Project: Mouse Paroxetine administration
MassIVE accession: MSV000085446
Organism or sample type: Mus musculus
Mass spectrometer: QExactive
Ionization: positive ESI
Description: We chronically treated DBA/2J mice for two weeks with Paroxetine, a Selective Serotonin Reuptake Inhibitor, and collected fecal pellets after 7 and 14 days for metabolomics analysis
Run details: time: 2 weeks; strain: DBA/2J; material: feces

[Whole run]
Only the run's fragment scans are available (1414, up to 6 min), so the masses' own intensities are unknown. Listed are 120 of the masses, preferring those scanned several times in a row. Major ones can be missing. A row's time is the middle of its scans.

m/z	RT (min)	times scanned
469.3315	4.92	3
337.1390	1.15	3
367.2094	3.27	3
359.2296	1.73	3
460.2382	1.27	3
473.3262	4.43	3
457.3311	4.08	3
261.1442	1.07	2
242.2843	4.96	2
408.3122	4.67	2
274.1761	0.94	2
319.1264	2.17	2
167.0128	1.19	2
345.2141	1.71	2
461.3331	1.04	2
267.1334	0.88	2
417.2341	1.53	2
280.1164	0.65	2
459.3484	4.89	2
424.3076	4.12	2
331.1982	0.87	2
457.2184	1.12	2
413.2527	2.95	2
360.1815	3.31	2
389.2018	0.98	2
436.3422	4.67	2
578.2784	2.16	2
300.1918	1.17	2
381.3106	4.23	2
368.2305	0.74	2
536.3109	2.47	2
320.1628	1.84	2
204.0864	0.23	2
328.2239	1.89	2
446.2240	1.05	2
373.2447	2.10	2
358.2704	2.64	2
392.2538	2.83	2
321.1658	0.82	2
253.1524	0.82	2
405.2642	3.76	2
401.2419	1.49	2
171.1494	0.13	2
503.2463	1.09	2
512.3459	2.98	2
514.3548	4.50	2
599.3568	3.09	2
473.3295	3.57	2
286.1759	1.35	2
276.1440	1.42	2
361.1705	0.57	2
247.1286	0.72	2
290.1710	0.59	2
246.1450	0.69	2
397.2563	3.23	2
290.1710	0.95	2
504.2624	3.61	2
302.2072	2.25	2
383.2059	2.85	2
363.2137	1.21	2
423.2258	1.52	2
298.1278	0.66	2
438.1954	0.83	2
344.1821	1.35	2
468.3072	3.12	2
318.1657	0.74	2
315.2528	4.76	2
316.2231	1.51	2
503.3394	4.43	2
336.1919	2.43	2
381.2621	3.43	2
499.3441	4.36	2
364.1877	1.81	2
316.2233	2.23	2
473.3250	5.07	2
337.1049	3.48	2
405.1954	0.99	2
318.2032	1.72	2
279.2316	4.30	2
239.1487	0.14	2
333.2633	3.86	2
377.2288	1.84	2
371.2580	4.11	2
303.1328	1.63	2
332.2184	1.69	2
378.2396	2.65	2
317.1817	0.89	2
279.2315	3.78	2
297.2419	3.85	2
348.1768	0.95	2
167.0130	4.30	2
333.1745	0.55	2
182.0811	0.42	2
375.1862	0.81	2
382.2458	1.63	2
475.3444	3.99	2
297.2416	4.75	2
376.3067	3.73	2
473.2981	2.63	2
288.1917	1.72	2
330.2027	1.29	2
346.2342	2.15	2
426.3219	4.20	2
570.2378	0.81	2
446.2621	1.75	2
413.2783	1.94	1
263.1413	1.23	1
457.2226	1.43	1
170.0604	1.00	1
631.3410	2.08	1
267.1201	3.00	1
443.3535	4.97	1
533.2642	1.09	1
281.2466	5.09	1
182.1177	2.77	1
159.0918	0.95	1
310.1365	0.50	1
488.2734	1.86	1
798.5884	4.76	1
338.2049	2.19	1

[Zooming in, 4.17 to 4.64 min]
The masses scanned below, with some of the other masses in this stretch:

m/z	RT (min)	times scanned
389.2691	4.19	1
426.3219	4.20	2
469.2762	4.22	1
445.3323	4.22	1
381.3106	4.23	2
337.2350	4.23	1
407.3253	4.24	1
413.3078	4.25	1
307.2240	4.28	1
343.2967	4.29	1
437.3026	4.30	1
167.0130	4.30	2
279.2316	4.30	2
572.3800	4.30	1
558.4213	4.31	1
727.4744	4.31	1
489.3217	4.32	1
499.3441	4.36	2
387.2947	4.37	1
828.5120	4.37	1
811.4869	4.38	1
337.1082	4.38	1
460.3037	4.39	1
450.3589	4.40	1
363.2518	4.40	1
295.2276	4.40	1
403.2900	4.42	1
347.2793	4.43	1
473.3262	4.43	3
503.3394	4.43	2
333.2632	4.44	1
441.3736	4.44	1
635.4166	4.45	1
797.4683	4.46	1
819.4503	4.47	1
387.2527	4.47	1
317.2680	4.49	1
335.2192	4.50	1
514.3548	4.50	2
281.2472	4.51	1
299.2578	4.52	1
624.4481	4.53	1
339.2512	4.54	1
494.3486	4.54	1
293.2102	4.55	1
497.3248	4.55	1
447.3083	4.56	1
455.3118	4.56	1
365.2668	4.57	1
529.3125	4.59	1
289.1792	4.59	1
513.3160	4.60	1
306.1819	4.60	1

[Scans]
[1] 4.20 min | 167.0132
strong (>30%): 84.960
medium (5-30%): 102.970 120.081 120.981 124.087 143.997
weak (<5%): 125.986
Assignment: Likely inorganic or metal-containing ion. (p = 0.80)

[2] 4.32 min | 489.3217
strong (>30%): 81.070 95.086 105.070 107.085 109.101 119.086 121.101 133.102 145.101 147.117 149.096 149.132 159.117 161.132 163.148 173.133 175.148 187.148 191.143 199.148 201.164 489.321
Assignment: Small ions: 173.133 C13H17+, 163.148 C12H19+, 161.132 C12H17+, 159.117 C12H15+, 149.132 C11H17+, 147.117 C11H15+, 145.101 C11H13+, 133.102 C10H13+, 121.101 C9H13+, 119.086 C9H11+, 109.101 C8H13+, 107.085 C8H11+, 105.070 C8H9+, 95.086 C7H11+, 81.070 C6H9+. No formula scored well. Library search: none.

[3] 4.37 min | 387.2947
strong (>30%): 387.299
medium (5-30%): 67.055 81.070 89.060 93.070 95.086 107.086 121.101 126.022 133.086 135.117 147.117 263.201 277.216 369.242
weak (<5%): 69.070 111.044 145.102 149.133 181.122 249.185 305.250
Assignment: Small ions: 149.133 C11H17+, 147.117 C11H15+, 145.102 C11H13+, 135.117 C10H15+, 121.101 C9H13+, 107.086 C8H11+, 95.086 C7H11+, 93.070 C7H9+, 89.060 C4H9O2+, 81.070 C6H9+, 69.070 C5H9+, 67.055 C5H7+. Possible markers: 89.060 (polyethylene glycol unit). No formula scored well. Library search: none.

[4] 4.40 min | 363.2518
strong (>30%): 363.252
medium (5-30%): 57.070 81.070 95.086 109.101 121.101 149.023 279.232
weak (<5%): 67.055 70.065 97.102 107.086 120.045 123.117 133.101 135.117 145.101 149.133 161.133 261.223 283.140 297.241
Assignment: Small ions: 161.133 C12H17+, 149.133 C11H17+, 145.101 C11H13+, 135.117 C10H15+, 133.101 C10H13+, 123.117 C9H15+, 121.101 C9H13+, 109.101 C8H13+, 107.086 C8H11+, 97.102 C7H13+, 95.086 C7H11+, 81.070 C6H9+, 70.065 C4H8N+, 67.055 C5H7+, 57.070 C4H9+. Possible markers: 70.065 (proline immonium). No formula scored well. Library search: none.

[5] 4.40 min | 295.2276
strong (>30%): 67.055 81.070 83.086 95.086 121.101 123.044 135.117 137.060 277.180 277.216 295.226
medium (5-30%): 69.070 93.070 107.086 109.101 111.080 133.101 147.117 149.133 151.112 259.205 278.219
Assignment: Best ion formula, uncertain: C18H31O3+. (p = 0.80).
Peaks: 67.055 C5H7+ | 69.070 C5H9+ | 81.070 C6H9+ | 83.086 C6H11+ | 93.070 C7H9+ | 95.086 C7H11+ | 107.086 C8H11+ | 109.101 C8H13+ | 111.080 C7H11O+ | 121.101 C9H13+ | 123.044 C7H7O2+ | 133.101 C10H13+ | 135.117 C10H15+ | 137.060 C8H9O2+ | 147.117 C11H15+ | 149.133 C11H17+ | 151.112 C10H15O+ | 259.205 C18H27O+ | 277.216 C18H29O2+ | 295.226 precursor

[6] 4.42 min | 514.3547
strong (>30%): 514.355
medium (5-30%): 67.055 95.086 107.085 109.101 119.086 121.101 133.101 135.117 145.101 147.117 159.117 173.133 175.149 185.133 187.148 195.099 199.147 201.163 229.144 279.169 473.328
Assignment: Best ion formula, uncertain: C31H48NO5+. A better scan would help confirm this. (p = 0.78).
Peaks: 67.055 C5H7+ | 95.086 C7H11+ | 107.085 C8H11+ | 109.101 C8H13+ | 119.086 C9H11+ | 121.101 C9H13+ | 133.101 C10H13+ | 135.117 C10H15+ | 145.101 C11H13+ | 147.117 C11H15+ | 159.117 C12H15+ | 173.133 C13H17+ | 175.149 C13H19+ | 185.133 C14H17+ | 187.148 C14H19+ | 201.163 C15H21+ | 229.144 C12H21O4+ | 473.328 C29H45O5+ | 514.355 precursor

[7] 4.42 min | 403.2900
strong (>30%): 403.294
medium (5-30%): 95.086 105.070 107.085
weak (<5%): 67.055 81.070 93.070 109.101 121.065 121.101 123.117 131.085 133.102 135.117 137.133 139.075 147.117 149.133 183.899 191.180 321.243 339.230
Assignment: Small ions: 149.133 C11H17+, 147.117 C11H15+, 137.133 C10H17+, 135.117 C10H15+, 133.102 C10H13+, 131.085 C10H11+, 123.117 C9H15+, 121.101 C9H13+, 109.101 C8H13+, 107.085 C8H11+, 105.070 C8H9+, 95.086 C7H11+, 93.070 C7H9+, 81.070 C6H9+, 67.055 C5H7+. No formula scored well. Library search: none.

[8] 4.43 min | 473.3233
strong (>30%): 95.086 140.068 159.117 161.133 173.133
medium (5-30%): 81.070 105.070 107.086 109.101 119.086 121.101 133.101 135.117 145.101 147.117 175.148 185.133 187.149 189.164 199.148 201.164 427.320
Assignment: Best ion formula, uncertain: C29H45O5+. (p = 0.78).
Peaks: 81.070 C6H9+ | 95.086 C7H11+ | 105.070 C8H9+ | 107.086 C8H11+ | 109.101 C8H13+ | 119.086 C9H11+ | 121.101 C9H13+ | 133.101 C10H13+ | 135.117 C10H15+ | 145.101 C11H13+ | 147.117 C11H15+ | 159.117 C12H15+ | 161.133 C12H17+ | 173.133 C13H17+ | 175.148 C13H19+ | 185.133 C14H17+ | 187.149 C14H19+ | 189.164 C14H21+ | 199.148 C15H19+ | 201.164 C15H21+ | 427.320 C28H43O3+

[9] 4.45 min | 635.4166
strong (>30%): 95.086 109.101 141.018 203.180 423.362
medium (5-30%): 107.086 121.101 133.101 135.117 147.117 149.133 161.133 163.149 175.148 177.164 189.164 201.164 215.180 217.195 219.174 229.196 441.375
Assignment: C36H59O9+; most likely C36H58O9 as [M+H]+. No structure assigned. (p = 0.89).
Ranked candidates for C36H58O9 [M+H]+: soyasapogenol B 3-O-beta-glucuronide, CC1(C)CC(O)C2(C)CCC3(C)C(=CCC4C5(C)CCC(OC6OC(C(=O)O)C(O)C(O)C6O)C(C)(CO)C5CCC43C)C2C1, p=17% | not listed, p=83%
Peaks: 95.086 C7H11+ | 107.086 C8H11+ | 109.101 C8H13+ | 121.101 C9H13+ | 133.101 C10H13+ | 135.117 C10H15+ | 141.018 C6H5O4+ | 147.117 C11H15+ | 149.133 C11H17+ | 161.133 C12H17+ | 163.149 C12H19+ | 175.148 C13H19+ | 177.164 C13H21+ | 189.164 C14H21+ | 201.164 C15H21+ | 203.180 C15H23+ | 215.180 C16H23+ | 217.195 C16H25+ | 219.174 C15H23O+ | 229.196 C17H25+ | 423.362 C30H47O+ | 441.375 C30H49O2+

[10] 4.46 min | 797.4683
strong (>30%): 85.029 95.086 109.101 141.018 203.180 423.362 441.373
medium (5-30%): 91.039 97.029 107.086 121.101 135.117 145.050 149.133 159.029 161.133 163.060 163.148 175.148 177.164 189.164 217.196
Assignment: [M+H]+ of C42H68O14; a weak lead is Soyasaponin III, CC1(C)CC(O)C2(C)CCC3(C)C(=CCC4C5(C)CCC(OC6OC(C(=O)O)C(O)C(O)C6OC6OC(CO)C(O)C(O)C6O)C(C)(CO)C5CCC43C)C2C1 or something close to it. (p = 0.52).
Ranked candidates for C42H68O14 [M+H]+: Soyasaponin III, CC1(C)CC(O)C2(C)CCC3(C)C(=CCC4C5(C)CCC(OC6OC(C(=O)O)C(O)C(O)C6OC6OC(CO)C(O)C(O)C6O)C(C)(CO)C5CCC43C)C2C1, p=29% | not listed, p=71%
Peaks: 85.029 C4H5O2+ | 91.039 C3H7O3+ | 95.086 C7H11+ | 97.029 C5H5O2+ | 107.086 C8H11+ | 109.101 C8H13+ | 121.101 C9H13+ | 135.117 C10H15+ | 141.018 C6H5O4+ | 145.050 C6H9O4+ | 149.133 C11H17+ | 159.029 C6H7O5+ | 161.133 C12H17+ | 163.060 C6H11O5+ | 163.148 C12H19+ | 175.148 C13H19+ | 177.164 C13H21+ | 189.164 C14H21+ | 203.180 C15H23+ | 217.196 C16H25+ | 423.362 C30H47O+ | 441.373 C30H49O2+

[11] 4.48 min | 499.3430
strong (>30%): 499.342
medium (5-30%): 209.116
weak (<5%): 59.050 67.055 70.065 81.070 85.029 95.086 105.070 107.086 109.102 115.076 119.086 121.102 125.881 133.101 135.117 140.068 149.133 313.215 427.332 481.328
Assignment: Small ions: 149.133 C11H17+, 135.117 C10H15+, 133.101 C10H13+, 121.102 C9H13+, 119.086 C9H11+, 115.076 C6H11O2+, 109.102 C8H13+, 107.086 C8H11+, 105.070 C8H9+, 95.086 C7H11+, 85.029 C4H5O2+, 81.070 C6H9+, 70.065 C4H8N+, 67.055 C5H7+, 59.050 C3H7O+. No formula scored well. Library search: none.

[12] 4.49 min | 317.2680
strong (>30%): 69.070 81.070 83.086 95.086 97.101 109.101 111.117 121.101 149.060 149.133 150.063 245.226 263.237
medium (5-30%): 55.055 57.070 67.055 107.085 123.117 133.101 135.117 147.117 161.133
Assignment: Likely 9,10-Dihydroxystearic acid, CCCCCCCCC(O)C(O)CCCCCCCC(=O)O or a close isomer (C18H36O4, [M+H]+). (p = 0.83). Likely class: Fatty Acyls.
Peaks: 55.055 C4H7+ | 57.070 C4H9+ | 67.055 C5H7+ | 69.070 C5H9+ | 81.070 C6H9+ | 83.086 C6H11+ | 95.086 C7H11+ | 97.101 C7H13+ | 107.085 C8H11+ | 109.101 C8H13+ | 111.117 C8H15+ | 121.101 C9H13+ | 123.117 C9H15+ | 133.101 C10H13+ | 135.117 C10H15+ | 147.117 C11H15+ | 149.133 C11H17+ | 161.133 C12H17+ | 245.226 C18H29+ | 263.237 C18H31O+

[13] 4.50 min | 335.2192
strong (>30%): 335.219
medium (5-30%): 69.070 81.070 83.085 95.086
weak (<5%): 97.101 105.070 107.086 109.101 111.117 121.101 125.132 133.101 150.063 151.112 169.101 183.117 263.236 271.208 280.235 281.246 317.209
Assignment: Best ion formula, uncertain: C18H32NaO4+. (p = 0.53).
Peaks: 69.070 C5H9+ | 81.070 C6H9+ | 83.085 C6H11+ | 95.086 C7H11+ | 97.101 C7H13+ | 105.070 C8H9+ | 107.086 C8H11+ | 109.101 C8H13+ | 111.117 C8H15+ | 121.101 C9H13+ | 125.132 C9H17+ | 133.101 C10H13+ | 151.112 C10H15O+ | 169.101 C13H13+ | 183.117 C14H15+ | 317.209 C18H30NaO3+ | 335.219 precursor

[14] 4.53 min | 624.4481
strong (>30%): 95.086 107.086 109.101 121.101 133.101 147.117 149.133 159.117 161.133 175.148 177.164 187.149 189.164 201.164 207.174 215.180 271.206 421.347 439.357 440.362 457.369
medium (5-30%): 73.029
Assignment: C35H62NO8+; most likely C35H58O8 as [M+NH4]+. No structure assigned. (p = 0.98). Likely class: Prenol lipids.
Ranked candidates for C35H58O8 [M+NH4]+: CC1(C)CC2C3=CCC4C5(C)CCC(O)C(C)(CO)C5CCC4(C)C3(C)CCC2(C)C(OC2OCC(O)C(O)C2O)C1O, p=13% | CC1(C)CC2C3=CCC4C5(C)CCC(O)C(C)(CO)C5CCC4(C)C3(C)CCC2(C)C(O)C1OC1OCC(O)C(O)C1O, p=5% | not listed, p=82%
Peaks: 73.029 C3H5O2+ | 95.086 C7H11+ | 107.086 C8H11+ | 109.101 C8H13+ | 121.101 C9H13+ | 133.101 C10H13+ | 147.117 C11H15+ | 149.133 C11H17+ | 159.117 C12H15+ | 161.133 C12H17+ | 175.148 C13H19+ | 177.164 C13H21+ | 187.149 C14H19+ | 189.164 C14H21+ | 201.164 C15H21+ | 207.174 C14H23O+ | 215.180 C16H23+ | 271.206 C19H27O+ | 457.369 C30H49O3+

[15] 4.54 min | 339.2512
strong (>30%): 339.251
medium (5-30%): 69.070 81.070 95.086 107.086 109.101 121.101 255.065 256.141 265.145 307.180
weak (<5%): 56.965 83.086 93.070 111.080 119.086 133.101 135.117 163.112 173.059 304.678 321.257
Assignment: Elutes with scan 12, and the two masses fit one molecule, C18H36O4, as [M+H]+ there and [M+Na]+ here. Likely 9,10-Dihydroxystearic acid, CCCCCCCCC(O)C(O)CCCCCCCC(=O)O or a close isomer (C18H36O4, [M+Na]+). (p = 0.75). Likely class: Fatty Acyls. Another ion of the same compound would help confirm this.
Peaks: 69.070 C5H9+ | 81.070 C6H9+ | 83.086 C6H11+ | 93.070 C7H9+ | 95.086 C7H11+ | 107.086 C8H11+ | 109.101 C8H13+ | 111.080 C7H11O+ | 119.086 C9H11+ | 121.101 C9H13+ | 133.101 C10H13+ | 135.117 C10H15+ | 163.112 C11H15O+ | 339.251 precursor

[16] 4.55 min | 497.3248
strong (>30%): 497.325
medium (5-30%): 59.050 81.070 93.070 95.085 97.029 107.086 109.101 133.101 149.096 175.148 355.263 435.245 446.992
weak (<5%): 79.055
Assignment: C29H46NaO5+; most likely C29H46O5 as [M+Na]+. No structure assigned. A better scan would help confirm this. (p = 0.71).
Peaks: 59.050 C3H7O+ | 79.055 C6H7+ | 81.070 C6H9+ | 93.070 C7H9+ | 95.085 C7H11+ | 97.029 C5H5O2+ | 107.086 C8H11+ | 109.101 C8H13+ | 133.101 C10H13+ | 149.096 C10H13O+ | 175.148 C13H19+ | 497.325 precursor

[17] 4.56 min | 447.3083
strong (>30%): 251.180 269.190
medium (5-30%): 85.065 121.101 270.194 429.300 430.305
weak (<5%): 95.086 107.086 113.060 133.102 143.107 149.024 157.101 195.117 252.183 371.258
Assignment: C27H43O5+; most likely C27H42O5 as [M+H]+. No structure assigned. (p = 0.85). Likely class: Steroids and steroid derivatives.
Peaks: 85.065 C5H9O+ | 121.101 C9H13+ | 157.101 C12H13+ | 195.117 C15H15+ | 269.190 C19H25O+ | 429.300 C27H41O4+

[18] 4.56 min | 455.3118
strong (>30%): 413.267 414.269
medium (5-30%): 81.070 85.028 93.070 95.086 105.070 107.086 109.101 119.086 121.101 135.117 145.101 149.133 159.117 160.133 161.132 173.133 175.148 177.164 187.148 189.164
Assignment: Mass differences fit C3H6 to 413.267. Small ions: 173.133 C13H17+, 161.132 C12H17+, 159.117 C12H15+, 149.133 C11H17+, 145.101 C11H13+, 135.117 C10H15+, 121.101 C9H13+, 119.086 C9H11+, 109.101 C8H13+, 107.086 C8H11+, 105.070 C8H9+, 95.086 C7H11+, 93.070 C7H9+, 85.028 C4H5O2+, 81.070 C6H9+. No formula scored well. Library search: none.

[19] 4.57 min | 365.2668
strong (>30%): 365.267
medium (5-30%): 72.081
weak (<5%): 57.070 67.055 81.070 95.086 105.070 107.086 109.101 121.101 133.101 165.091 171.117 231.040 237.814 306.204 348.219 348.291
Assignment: Best ion formula, uncertain: C20H38NaO4+. Another ion of the same compound would help confirm this.

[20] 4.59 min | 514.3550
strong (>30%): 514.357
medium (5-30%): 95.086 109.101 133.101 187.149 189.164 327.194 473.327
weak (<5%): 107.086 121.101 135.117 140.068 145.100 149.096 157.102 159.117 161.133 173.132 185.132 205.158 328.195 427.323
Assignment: Best ion formula, uncertain: C31H48NO5+. A better scan would help confirm this. (p = 0.85).
Peaks: 95.086 C7H11+ | 107.086 C8H11+ | 109.101 C8H13+ | 121.101 C9H13+ | 133.101 C10H13+ | 135.117 C10H15+ | 145.100 C11H13+ | 149.096 C10H13O+ | 157.102 C12H13+ | 159.117 C12H15+ | 161.133 C12H17+ | 173.132 C13H17+ | 185.132 C14H17+ | 187.149 C14H19+ | 189.164 C14H21+ | 205.158 C14H21O+ | 327.194 C21H27O3+ | 473.327 C29H45O5+ | 514.357 precursor

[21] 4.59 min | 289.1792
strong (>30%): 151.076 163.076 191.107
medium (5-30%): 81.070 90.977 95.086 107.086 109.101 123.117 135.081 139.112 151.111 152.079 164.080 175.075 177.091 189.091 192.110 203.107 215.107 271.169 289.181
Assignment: C18H25O3+; most likely C18H24O3 as [M+H]+. No structure assigned. (p = 0.77).
Peaks: 81.070 C6H9+ | 95.086 C7H11+ | 107.086 C8H11+ | 109.101 C8H13+ | 123.117 C9H15+ | 135.081 C9H11O+ | 139.112 C9H15O+ | 151.076 C9H11O2+ | 163.076 C10H11O2+ | 175.075 C11H11O2+ | 177.091 C11H13O2+ | 189.091 C12H13O2+ | 191.107 C12H15O2+ | 203.107 C13H15O2+ | 215.107 C14H15O2+ | 271.169 C18H23O2+ | 289.181 precursor

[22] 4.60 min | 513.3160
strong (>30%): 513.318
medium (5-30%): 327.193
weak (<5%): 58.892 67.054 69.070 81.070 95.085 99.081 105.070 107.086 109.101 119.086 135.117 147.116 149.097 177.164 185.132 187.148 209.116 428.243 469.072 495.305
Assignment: C29H46NaO6+; most likely C29H46O6 as [M+Na]+. No structure assigned. A better scan would help confirm this. (p = 0.88).
Ranked candidates for C29H46O6 [M+Na]+: C=C(C)C(CC(O)C(C)(O)C1CCC2C3=CC(=O)C4CC(O)C(O)CC4(C)C3CCC21C)C(C)O, p=12% | not listed, p=88%
Peaks: 67.054 C5H7+ | 69.070 C5H9+ | 81.070 C6H9+ | 95.085 C7H11+ | 99.081 C6H11O+ | 105.070 C8H9+ | 107.086 C8H11+ | 109.101 C8H13+ | 119.086 C9H11+ | 135.117 C10H15+ | 147.116 C11H15+ | 149.097 C10H13O+ | 177.164 C13H21+ | 185.132 C14H17+ | 187.148 C14H19+ | 209.116 C10H18NaO3+ | 327.193 C19H28NaO3+ | 513.318 precursor

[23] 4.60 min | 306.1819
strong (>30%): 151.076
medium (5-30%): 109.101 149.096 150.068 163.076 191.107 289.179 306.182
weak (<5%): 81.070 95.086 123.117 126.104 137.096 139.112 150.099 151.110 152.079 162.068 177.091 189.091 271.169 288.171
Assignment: Tentative formulas, best first: C16H24N3O3+, score 0.81. The first would be C16H23N3O3 as [M+H]+. Assuming C16H24N3O3+: assigned ions: 191.107 C12H15O2+, 189.091 C12H13O2+, 163.076 C10H11O2+, 151.076 C9H11O2+, 149.096 C10H13O+, 109.101 C8H13+. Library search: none.

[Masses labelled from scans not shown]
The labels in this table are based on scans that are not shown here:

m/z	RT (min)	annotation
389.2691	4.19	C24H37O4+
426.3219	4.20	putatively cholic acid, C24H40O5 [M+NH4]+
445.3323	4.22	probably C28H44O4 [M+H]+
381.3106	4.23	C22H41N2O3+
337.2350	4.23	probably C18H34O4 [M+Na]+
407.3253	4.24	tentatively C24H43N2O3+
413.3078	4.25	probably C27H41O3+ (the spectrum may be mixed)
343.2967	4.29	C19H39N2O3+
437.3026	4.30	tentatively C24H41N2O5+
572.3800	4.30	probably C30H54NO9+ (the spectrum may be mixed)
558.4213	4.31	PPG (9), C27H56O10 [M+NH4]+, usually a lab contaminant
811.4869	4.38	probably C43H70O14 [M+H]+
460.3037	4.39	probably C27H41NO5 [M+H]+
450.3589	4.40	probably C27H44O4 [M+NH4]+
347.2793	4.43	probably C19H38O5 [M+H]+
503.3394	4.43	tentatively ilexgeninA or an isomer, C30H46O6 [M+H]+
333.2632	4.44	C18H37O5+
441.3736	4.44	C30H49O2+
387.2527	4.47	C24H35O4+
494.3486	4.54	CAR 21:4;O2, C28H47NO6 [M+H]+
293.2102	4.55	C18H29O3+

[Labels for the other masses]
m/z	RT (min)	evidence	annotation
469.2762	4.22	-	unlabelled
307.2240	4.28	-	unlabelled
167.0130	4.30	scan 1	probably an inorganic or metal-containing ion
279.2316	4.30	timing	probably [M+H-2H2O]+ of the molecule that gives 337.2350 (C18H34O4)
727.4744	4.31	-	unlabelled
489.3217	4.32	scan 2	unlabelled
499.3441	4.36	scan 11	unlabelled
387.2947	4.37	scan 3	unlabelled
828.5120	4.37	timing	probably [M+NH4]+ of the molecule that gives 811.4869 (C43H70O14)
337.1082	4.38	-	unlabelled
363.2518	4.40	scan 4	unlabelled
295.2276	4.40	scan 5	tentatively C18H31O3+
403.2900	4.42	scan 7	unlabelled
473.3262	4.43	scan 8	tentatively C29H45O5+
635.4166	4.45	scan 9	probably C36H58O9 [M+H]+
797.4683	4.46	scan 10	tentatively Soyasaponin III or an isomer, C42H68O14 [M+H]+
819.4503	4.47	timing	probably [M+Na]+ of the molecule that gives 797.4683 (tentatively Soyasaponin III or an isomer)
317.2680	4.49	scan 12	likely 9,10-Dihydroxystearic acid or an isomer, C18H36O4 [M+H]+
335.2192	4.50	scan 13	tentatively C18H32NaO4+
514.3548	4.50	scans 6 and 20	tentatively C31H48NO5+
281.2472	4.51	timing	probably [M+H-2H2O]+ of the molecule that gives 317.2680 (likely 9,10-Dihydroxystearic acid or an isomer)
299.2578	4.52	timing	probably [M+H-H2O]+ of the molecule that gives 317.2680 (likely 9,10-Dihydroxystearic acid or an isomer)
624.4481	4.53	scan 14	probably C35H58O8 [M+NH4]+
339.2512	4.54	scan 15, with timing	probably [M+Na]+ of the molecule that gives 317.2680 (likely 9,10-Dihydroxystearic acid or an isomer)
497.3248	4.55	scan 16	probably C29H46O5 [M+Na]+
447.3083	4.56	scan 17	probably C27H42O5 [M+H]+
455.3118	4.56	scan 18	unlabelled
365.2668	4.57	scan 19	tentatively C20H38NaO4+
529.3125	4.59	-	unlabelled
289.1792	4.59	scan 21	probably C18H24O3 [M+H]+
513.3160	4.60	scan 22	probably C29H46O6 [M+Na]+
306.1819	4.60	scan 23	unlabelled

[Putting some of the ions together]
- At 4.23 min, 2 masses probably come from one molecule, C18H34O4: 337.2350 [M+Na]+ and 279.2316 [M+H-2H2O]+.
- At 4.38 min, 2 masses probably come from one molecule, C43H70O14: 811.4869 [M+H]+ and 828.5120 [M+NH4]+.
- At 4.46 min, 2 masses probably come from one molecule, tentatively Soyasaponin III or an isomer (C42H68O14): 797.4683 [M+H]+ and 819.4503 [M+Na]+.
- At 4.49 min, 4 masses probably come from one molecule, likely 9,10-Dihydroxystearic acid or an isomer (C18H36O4): 317.2680 [M+H]+, 339.2512 [M+Na]+, 299.2578 [M+H-H2O]+ and 281.2472 [M+H-2H2O]+.